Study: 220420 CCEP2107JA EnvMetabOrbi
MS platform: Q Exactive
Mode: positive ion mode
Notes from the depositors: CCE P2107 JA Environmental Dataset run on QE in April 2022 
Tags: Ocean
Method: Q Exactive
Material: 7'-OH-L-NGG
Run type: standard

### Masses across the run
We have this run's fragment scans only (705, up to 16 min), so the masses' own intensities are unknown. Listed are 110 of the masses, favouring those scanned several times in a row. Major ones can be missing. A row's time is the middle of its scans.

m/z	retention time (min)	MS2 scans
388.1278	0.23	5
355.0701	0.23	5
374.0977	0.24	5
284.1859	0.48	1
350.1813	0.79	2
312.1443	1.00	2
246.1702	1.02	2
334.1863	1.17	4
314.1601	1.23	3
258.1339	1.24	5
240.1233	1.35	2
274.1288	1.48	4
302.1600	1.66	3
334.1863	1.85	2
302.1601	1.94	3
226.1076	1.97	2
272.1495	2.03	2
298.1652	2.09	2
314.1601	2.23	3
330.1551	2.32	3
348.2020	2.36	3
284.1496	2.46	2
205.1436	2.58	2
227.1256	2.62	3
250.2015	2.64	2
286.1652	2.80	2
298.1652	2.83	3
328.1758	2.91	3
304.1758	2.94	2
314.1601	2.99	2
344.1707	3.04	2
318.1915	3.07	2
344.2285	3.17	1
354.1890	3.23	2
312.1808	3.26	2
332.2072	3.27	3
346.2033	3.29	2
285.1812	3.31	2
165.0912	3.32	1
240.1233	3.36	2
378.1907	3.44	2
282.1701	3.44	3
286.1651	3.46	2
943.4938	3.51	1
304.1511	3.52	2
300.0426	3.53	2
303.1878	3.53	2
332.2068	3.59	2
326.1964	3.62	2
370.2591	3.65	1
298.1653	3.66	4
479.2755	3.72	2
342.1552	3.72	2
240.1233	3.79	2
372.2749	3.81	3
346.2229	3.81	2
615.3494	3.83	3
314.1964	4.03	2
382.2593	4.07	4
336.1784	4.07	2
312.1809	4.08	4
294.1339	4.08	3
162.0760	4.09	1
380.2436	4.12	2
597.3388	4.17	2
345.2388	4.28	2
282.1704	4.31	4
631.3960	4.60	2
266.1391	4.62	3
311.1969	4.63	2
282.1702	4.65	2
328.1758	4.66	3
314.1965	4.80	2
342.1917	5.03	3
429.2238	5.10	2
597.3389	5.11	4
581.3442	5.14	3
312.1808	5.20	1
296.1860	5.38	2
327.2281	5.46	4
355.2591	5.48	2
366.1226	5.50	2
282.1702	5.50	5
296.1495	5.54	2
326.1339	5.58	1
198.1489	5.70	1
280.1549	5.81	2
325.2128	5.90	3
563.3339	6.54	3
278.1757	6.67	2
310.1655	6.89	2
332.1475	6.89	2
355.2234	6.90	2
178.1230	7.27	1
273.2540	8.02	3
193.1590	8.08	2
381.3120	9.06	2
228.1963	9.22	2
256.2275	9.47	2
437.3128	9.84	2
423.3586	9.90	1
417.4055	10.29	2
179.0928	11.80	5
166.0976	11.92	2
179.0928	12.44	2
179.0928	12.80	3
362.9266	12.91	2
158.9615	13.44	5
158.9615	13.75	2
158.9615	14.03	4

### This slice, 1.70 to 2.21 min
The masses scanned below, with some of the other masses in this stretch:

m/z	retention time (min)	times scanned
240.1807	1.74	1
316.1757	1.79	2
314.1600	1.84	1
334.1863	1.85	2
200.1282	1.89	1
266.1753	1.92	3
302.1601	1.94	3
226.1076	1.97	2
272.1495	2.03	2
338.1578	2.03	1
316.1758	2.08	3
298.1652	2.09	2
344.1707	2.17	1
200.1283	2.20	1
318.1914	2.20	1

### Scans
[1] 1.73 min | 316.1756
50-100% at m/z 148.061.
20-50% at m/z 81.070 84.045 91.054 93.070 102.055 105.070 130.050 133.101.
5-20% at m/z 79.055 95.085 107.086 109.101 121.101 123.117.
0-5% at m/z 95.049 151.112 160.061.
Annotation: Ion C15H26NO6+, likely [M+H]+ of C15H25NO6; structure open. Estimated probability 0.80. Class: Carboxylic acids and derivatives.
Annotated peaks:
  79.055: C6H7+
  81.070: C6H9+
  84.045: C4H6NO+
  91.054: C7H7+
  93.070: C7H9+
  95.049: C6H7O+
  95.085: C7H11+
  102.055: C4H8NO2+
  105.070: C8H9+
  107.086: C8H11+
  109.101: C8H13+
  121.101: C9H13+
  123.117: C9H15+
  133.101: C10H13+
  148.061: C5H10NO4+
  151.112: C10H15O+
  160.061: C6H10NO4+

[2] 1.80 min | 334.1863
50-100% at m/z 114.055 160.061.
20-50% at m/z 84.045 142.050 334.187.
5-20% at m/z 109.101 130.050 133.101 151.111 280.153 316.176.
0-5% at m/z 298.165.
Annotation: Ion C15H28NO7+, likely [M+H]+ of C15H27NO7; structure open. Estimated probability 0.97. Class: Carboxylic acids and derivatives.
Annotated peaks:
  84.045: C4H6NO+
  109.101: C8H13+
  114.055: C5H8NO2+
  133.101: C10H13+
  142.050: C6H8NO3+
  151.111: C10H15O+
  160.061: C6H10NO4+
  298.165: C15H24NO5+
  316.176: C15H26NO6+
  334.187: C15H28NO7+ precursor

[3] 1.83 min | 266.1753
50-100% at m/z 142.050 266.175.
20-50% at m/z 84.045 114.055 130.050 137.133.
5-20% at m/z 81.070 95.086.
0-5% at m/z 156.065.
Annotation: Ion formula C15H24NO3+; adduct and structure open. Estimated probability 1.00.
Annotated peaks:
  81.070: C6H9+
  84.045: C4H6NO+
  95.086: C7H11+
  114.055: C5H8NO2+
  137.133: C10H17+
  142.050: C6H8NO3+
  156.065: C7H10NO3+
  266.175: C15H24NO3+ precursor

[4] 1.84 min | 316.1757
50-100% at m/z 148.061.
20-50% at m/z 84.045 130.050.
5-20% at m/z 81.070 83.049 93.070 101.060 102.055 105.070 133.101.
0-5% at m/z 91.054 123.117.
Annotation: Ion C15H26NO6+, likely [M+H]+ of C15H25NO6; structure open. Estimated probability 0.79. Class: Carboxylic acids and derivatives.
Annotated peaks:
  81.070: C6H9+
  83.049: C5H7O+
  84.045: C4H6NO+
  91.054: C7H7+
  93.070: C7H9+
  101.060: C5H9O2+
  102.055: C4H8NO2+
  105.070: C8H9+
  123.117: C9H15+
  133.101: C10H13+
  148.061: C5H10NO4+

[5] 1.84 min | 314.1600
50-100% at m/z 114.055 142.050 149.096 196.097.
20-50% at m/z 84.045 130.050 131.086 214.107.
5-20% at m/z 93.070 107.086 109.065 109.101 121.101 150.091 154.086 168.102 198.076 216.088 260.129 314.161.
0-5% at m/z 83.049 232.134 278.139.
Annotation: Ion C15H24NO6+, likely [M+H]+ of C15H23NO6; structure open. Estimated probability 0.81.
Annotated peaks:
  83.049: C5H7O+
  84.045: C4H6NO+
  93.070: C7H9+
  107.086: C8H11+
  109.065: C7H9O+
  109.101: C8H13+
  114.055: C5H8NO2+
  121.101: C9H13+
  131.086: C10H11+
  142.050: C6H8NO3+
  149.096: C10H13O+
  150.091: C9H12NO+
  154.086: C8H12NO2+
  168.102: C9H14NO2+
  196.097: C10H14NO3+
  198.076: C9H12NO4+
  214.107: C10H16NO4+
  216.088: C9H14NO5+
  232.134: C14H18NO2+
  260.129: C15H18NO3+
  278.139: C15H20NO4+
  314.161: C15H24NO6+ precursor

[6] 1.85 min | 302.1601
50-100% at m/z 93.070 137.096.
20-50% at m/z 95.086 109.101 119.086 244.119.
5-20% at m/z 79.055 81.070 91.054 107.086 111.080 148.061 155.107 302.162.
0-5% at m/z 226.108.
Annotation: Ion formula C14H24NO6+; adduct and structure open. Estimated probability 1.00. Class: Carboxylic acids and derivatives.
Annotated peaks:
  79.055: C6H7+
  81.070: C6H9+
  91.054: C7H7+
  93.070: C7H9+
  95.086: C7H11+
  107.086: C8H11+
  109.101: C8H13+
  111.080: C7H11O+
  119.086: C9H11+
  137.096: C9H13O+
  148.061: C5H10NO4+
  155.107: C9H15O2+
  226.108: C11H16NO4+
  244.119: C11H18NO5+
  302.162: C14H24NO6+ precursor

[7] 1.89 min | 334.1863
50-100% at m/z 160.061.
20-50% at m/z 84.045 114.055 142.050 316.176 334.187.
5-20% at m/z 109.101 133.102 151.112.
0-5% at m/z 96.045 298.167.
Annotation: Ion C15H28NO7+, likely [M+H]+ of C15H27NO7; structure open. Estimated probability 0.97. Class: Carboxylic acids and derivatives.
Annotated peaks:
  84.045: C4H6NO+
  96.045: C5H6NO+
  109.101: C8H13+
  114.055: C5H8NO2+
  133.102: C10H13+
  142.050: C6H8NO3+
  151.112: C10H15O+
  160.061: C6H10NO4+
  316.176: C15H26NO6+
  334.187: C15H28NO7+ precursor

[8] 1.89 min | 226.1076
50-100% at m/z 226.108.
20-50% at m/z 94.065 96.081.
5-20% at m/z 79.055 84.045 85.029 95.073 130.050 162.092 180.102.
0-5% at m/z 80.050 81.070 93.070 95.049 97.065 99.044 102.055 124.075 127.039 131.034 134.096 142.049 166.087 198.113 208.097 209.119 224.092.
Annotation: Ion C11H16NO4+, likely [M+H]+ of C11H15NO4; structure open. Estimated probability 0.86. Class: Carboxylic acids and derivatives.
Annotated peaks:
  79.055: C6H7+
  80.050: C5H6N+
  81.070: C6H9+
  84.045: C4H6NO+
  85.029: C4H5O2+
  93.070: C7H9+
  94.065: C6H8N+
  95.049: C6H7O+
  96.081: C6H10N+
  97.065: C6H9O+
  99.044: C5H7O2+
  102.055: C4H8NO2+
  124.075: C7H10NO+
  127.039: C6H7O3+
  131.034: C5H7O4+
  134.096: C9H12N+
  142.049: C6H8NO3+
  162.092: C10H12NO+
  166.087: C9H12NO2+
  180.102: C10H14NO2+
  198.113: C10H16NO3+
  208.097: C11H14NO3+
  226.108: C11H16NO4+ precursor

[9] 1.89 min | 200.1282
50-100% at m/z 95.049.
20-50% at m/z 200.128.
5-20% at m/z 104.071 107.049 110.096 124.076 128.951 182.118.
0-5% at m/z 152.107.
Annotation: Ion formula C10H18NO3+; adduct and structure open. Estimated probability 1.00.
Annotated peaks:
  95.049: C6H7O+
  104.071: C4H10NO2+
  107.049: C7H7O+
  110.096: C7H12N+
  124.076: C7H10NO+
  152.107: C9H14NO+
  182.118: C10H16NO2+
  200.128: C10H18NO3+ precursor

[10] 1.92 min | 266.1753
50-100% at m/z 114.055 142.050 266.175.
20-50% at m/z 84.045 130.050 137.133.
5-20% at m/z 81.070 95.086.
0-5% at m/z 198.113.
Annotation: Ion formula C15H24NO3+; adduct and structure open. Estimated probability 1.00.
Annotated peaks:
  81.070: C6H9+
  84.045: C4H6NO+
  95.086: C7H11+
  114.055: C5H8NO2+
  137.133: C10H17+
  142.050: C6H8NO3+
  198.113: C10H16NO3+
  266.175: C15H24NO3+ precursor

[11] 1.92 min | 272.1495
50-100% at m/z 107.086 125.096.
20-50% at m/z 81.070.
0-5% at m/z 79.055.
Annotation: Ion formula C13H22NO5+; adduct and structure open. Estimated probability 0.98.
Annotated peaks:
  79.055: C6H7+
  81.070: C6H9+
  107.086: C8H11+
  125.096: C8H13O+

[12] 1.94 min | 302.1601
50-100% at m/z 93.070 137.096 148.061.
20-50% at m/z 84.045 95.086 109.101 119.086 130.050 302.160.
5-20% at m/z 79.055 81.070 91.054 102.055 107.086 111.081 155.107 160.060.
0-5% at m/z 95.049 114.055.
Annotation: Level 3: related to the [M+H]+ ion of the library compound, CC(=CCNC(CCC(=O)O)C(=O)O)CCC=C(C)C(=O)O, with -C (-12.0000 Da). Ion C14H24NO6+, neutral C14H23NO6. The scaffold is a hypothesis.
Annotated peaks:
  79.055: C6H7+
  81.070: C6H9+
  84.045: C4H6NO+
  91.054: C7H7+
  93.070: C7H9+
  95.049: C6H7O+
  95.086: C7H11+
  102.055: C4H8NO2+
  107.086: C8H11+
  109.101: C8H13+
  111.081: C7H11O+
  119.086: C9H11+
  137.096: C9H13O+
  148.061: C5H10NO4+
  155.107: C9H15O2+
  302.160: C14H24NO6+ precursor

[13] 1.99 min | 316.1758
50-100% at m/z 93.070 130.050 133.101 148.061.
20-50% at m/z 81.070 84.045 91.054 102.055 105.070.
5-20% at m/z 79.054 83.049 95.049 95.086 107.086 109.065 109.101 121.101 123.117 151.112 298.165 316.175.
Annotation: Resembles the [M+H]+ spectrum of 3-hydroxynonanoyl glutamic acid (CCCCCCC(O)CC(=O)NC(CCC(=O)O)C(=O)O, m/z 304.1755); the precursor differs by +C. Formula C15H25NO6, [M+H]+. Treat the relationship as a lead only.
Annotated peaks:
  79.054: C6H7+
  81.070: C6H9+
  83.049: C5H7O+
  84.045: C4H6NO+
  91.054: C7H7+
  93.070: C7H9+
  95.049: C6H7O+
  95.086: C7H11+
  102.055: C4H8NO2+
  105.070: C8H9+
  107.086: C8H11+
  109.065: C7H9O+
  109.101: C8H13+
  121.101: C9H13+
  123.117: C9H15+
  133.101: C10H13+
  148.061: C5H10NO4+
  151.112: C10H15O+
  298.165: C15H24NO5+
  316.175: C15H26NO6+ precursor

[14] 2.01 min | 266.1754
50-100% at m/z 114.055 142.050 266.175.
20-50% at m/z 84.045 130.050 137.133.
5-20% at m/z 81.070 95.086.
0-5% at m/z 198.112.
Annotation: Ion formula C15H24NO3+; adduct and structure open. Estimated probability 1.00.
Annotated peaks:
  81.070: C6H9+
  84.045: C4H6NO+
  95.086: C7H11+
  114.055: C5H8NO2+
  137.133: C10H17+
  142.050: C6H8NO3+
  198.112: C10H16NO3+
  266.175: C15H24NO3+ precursor

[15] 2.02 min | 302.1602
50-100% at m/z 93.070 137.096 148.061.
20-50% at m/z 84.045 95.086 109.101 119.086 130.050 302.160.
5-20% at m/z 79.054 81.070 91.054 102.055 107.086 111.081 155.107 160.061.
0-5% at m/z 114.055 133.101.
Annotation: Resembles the [M+H]+ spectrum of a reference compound (CC(=CCNC(CCC(=O)O)C(=O)O)CCC=C(C)C(=O)O, m/z 314.1598); the precursor differs by -C. Likely C14H23NO6, observed as [M+H]+. The scaffold is a hypothesis.
Annotated peaks:
  79.054: C6H7+
  81.070: C6H9+
  84.045: C4H6NO+
  91.054: C7H7+
  93.070: C7H9+
  95.086: C7H11+
  102.055: C4H8NO2+
  107.086: C8H11+
  109.101: C8H13+
  111.081: C7H11O+
  119.086: C9H11+
  137.096: C9H13O+
  148.061: C5H10NO4+
  155.107: C9H15O2+
  302.160: C14H24NO6+ precursor

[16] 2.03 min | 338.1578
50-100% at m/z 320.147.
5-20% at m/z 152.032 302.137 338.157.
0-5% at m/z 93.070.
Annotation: Ion formula probably C15H25NNaO6+. Estimated probability 0.78.
Annotated peaks:
  93.070: C7H9+
  152.032: C5H7NNaO3+
  320.147: C15H23NNaO5+
  338.157: C15H25NNaO6+ precursor

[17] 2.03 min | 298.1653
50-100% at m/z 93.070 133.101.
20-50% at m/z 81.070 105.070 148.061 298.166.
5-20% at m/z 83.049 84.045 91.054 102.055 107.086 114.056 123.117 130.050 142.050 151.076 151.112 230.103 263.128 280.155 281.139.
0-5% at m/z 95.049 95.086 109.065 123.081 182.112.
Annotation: Ion formula C15H24NO5+; adduct and structure open. Estimated probability 0.97. Class: Carboxylic acids and derivatives.
Annotated peaks:
  81.070: C6H9+
  83.049: C5H7O+
  84.045: C4H6NO+
  91.054: C7H7+
  93.070: C7H9+
  95.049: C6H7O+
  95.086: C7H11+
  102.055: C4H8NO2+
  105.070: C8H9+
  107.086: C8H11+
  109.065: C7H9O+
  114.056: C5H8NO2+
  123.081: C8H11O+
  123.117: C9H15+
  133.101: C10H13+
  142.050: C6H8NO3+
  148.061: C5H10NO4+
  151.076: C9H11O2+
  151.112: C10H15O+
  230.103: C10H16NO5+
  263.128: C15H19O4+
  280.155: C15H22NO4+
  281.139: C15H21O5+
  298.166: C15H24NO5+ precursor

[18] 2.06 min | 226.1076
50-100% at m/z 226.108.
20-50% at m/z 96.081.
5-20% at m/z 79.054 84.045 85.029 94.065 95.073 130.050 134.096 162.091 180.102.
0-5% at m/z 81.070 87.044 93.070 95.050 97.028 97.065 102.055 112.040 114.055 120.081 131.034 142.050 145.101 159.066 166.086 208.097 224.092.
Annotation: Ion C11H16NO4+, likely [M+H]+ of C11H15NO4; structure open. Estimated probability 0.86. Class: Carboxylic acids and derivatives.
Annotated peaks:
  79.054: C6H7+
  81.070: C6H9+
  84.045: C4H6NO+
  85.029: C4H5O2+
  87.044: C4H7O2+
  93.070: C7H9+
  94.065: C6H8N+
  95.050: C6H7O+
  96.081: C6H10N+
  97.028: C5H5O2+
  97.065: C6H9O+
  102.055: C4H8NO2+
  112.040: C5H6NO2+
  114.055: C5H8NO2+
  120.081: C8H10N+
  131.034: C5H7O4+
  134.096: C9H12N+
  142.050: C6H8NO3+
  159.066: C7H11O4+
  162.091: C10H12NO+
  166.086: C9H12NO2+
  180.102: C10H14NO2+
  208.097: C11H14NO3+
  226.108: C11H16NO4+ precursor

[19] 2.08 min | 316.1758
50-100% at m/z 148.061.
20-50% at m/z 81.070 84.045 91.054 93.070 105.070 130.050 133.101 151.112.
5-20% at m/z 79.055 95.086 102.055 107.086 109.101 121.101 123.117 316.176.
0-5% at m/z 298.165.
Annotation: Ion C15H26NO6+, likely [M+H]+ of C15H25NO6; structure open. Estimated probability 0.81. Class: Carboxylic acids and derivatives.
Annotated peaks:
  79.055: C6H7+
  81.070: C6H9+
  84.045: C4H6NO+
  91.054: C7H7+
  93.070: C7H9+
  95.086: C7H11+
  102.055: C4H8NO2+
  105.070: C8H9+
  107.086: C8H11+
  109.101: C8H13+
  121.101: C9H13+
  123.117: C9H15+
  133.101: C10H13+
  148.061: C5H10NO4+
  151.112: C10H15O+
  298.165: C15H24NO5+
  316.176: C15H26NO6+ precursor

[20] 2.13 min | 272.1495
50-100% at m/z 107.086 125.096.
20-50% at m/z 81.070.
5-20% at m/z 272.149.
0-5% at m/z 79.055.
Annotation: Ion formula C13H22NO5+; adduct and structure open. Estimated probability 0.98.
Annotated peaks:
  79.055: C6H7+
  81.070: C6H9+
  107.086: C8H11+
  125.096: C8H13O+
  272.149: C13H22NO5+ precursor

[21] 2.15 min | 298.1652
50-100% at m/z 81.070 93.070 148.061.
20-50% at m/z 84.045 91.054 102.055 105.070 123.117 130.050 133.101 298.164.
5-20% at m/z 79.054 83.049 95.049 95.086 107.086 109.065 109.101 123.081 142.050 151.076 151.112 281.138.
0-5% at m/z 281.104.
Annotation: Ion formula C15H24NO5+; adduct and structure open. Estimated probability 0.97. Class: Carboxylic acids and derivatives.
Annotated peaks:
  79.054: C6H7+
  81.070: C6H9+
  83.049: C5H7O+
  84.045: C4H6NO+
  91.054: C7H7+
  93.070: C7H9+
  95.049: C6H7O+
  95.086: C7H11+
  102.055: C4H8NO2+
  105.070: C8H9+
  107.086: C8H11+
  109.065: C7H9O+
  109.101: C8H13+
  123.081: C8H11O+
  123.117: C9H15+
  133.101: C10H13+
  142.050: C6H8NO3+
  148.061: C5H10NO4+
  151.076: C9H11O2+
  151.112: C10H15O+
  298.164: C15H24NO5+ precursor

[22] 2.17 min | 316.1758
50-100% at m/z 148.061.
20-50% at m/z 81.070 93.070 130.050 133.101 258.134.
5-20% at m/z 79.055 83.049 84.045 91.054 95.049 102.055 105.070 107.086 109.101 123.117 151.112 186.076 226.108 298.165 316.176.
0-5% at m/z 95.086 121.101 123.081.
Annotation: Ion C15H26NO6+, likely [M+H]+ of C15H25NO6; structure open. Estimated probability 0.80. Class: Carboxylic acids and derivatives.
Annotated peaks:
  79.055: C6H7+
  81.070: C6H9+
  83.049: C5H7O+
  84.045: C4H6NO+
  91.054: C7H7+
  93.070: C7H9+
  95.049: C6H7O+
  95.086: C7H11+
  102.055: C4H8NO2+
  105.070: C8H9+
  107.086: C8H11+
  109.101: C8H13+
  121.101: C9H13+
  123.081: C8H11O+
  123.117: C9H15+
  133.101: C10H13+
  148.061: C5H10NO4+
  151.112: C10H15O+
  186.076: C8H12NO4+
  226.108: C11H16NO4+
  258.134: C12H20NO5+
  298.165: C15H24NO5+
  316.176: C15H26NO6+ precursor

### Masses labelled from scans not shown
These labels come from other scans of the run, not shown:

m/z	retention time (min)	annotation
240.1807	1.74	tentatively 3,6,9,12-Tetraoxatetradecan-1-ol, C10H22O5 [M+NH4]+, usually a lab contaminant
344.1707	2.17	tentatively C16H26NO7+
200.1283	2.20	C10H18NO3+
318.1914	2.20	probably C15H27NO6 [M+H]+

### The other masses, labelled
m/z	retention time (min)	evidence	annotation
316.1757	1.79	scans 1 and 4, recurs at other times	probably C15H25NO6 [M+H]+ (perhaps background, or a peak's tail)
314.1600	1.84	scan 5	probably C15H23NO6 [M+H]+
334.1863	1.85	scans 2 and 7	probably C15H27NO7 [M+H]+
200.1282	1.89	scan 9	C10H18NO3+
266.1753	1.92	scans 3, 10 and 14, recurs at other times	C15H24NO3+ (perhaps background, or a peak's tail)
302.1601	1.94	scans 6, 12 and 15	probably C14H23NO6 [M+H]+
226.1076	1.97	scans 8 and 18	probably C11H15NO4 [M+H]+
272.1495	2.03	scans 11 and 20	C13H22NO5+
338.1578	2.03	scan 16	tentatively C15H25NNaO6+
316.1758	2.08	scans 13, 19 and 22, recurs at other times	probably C15H25NO6 [M+H]+ (perhaps background, or a peak's tail)
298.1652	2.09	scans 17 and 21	C15H24NO5+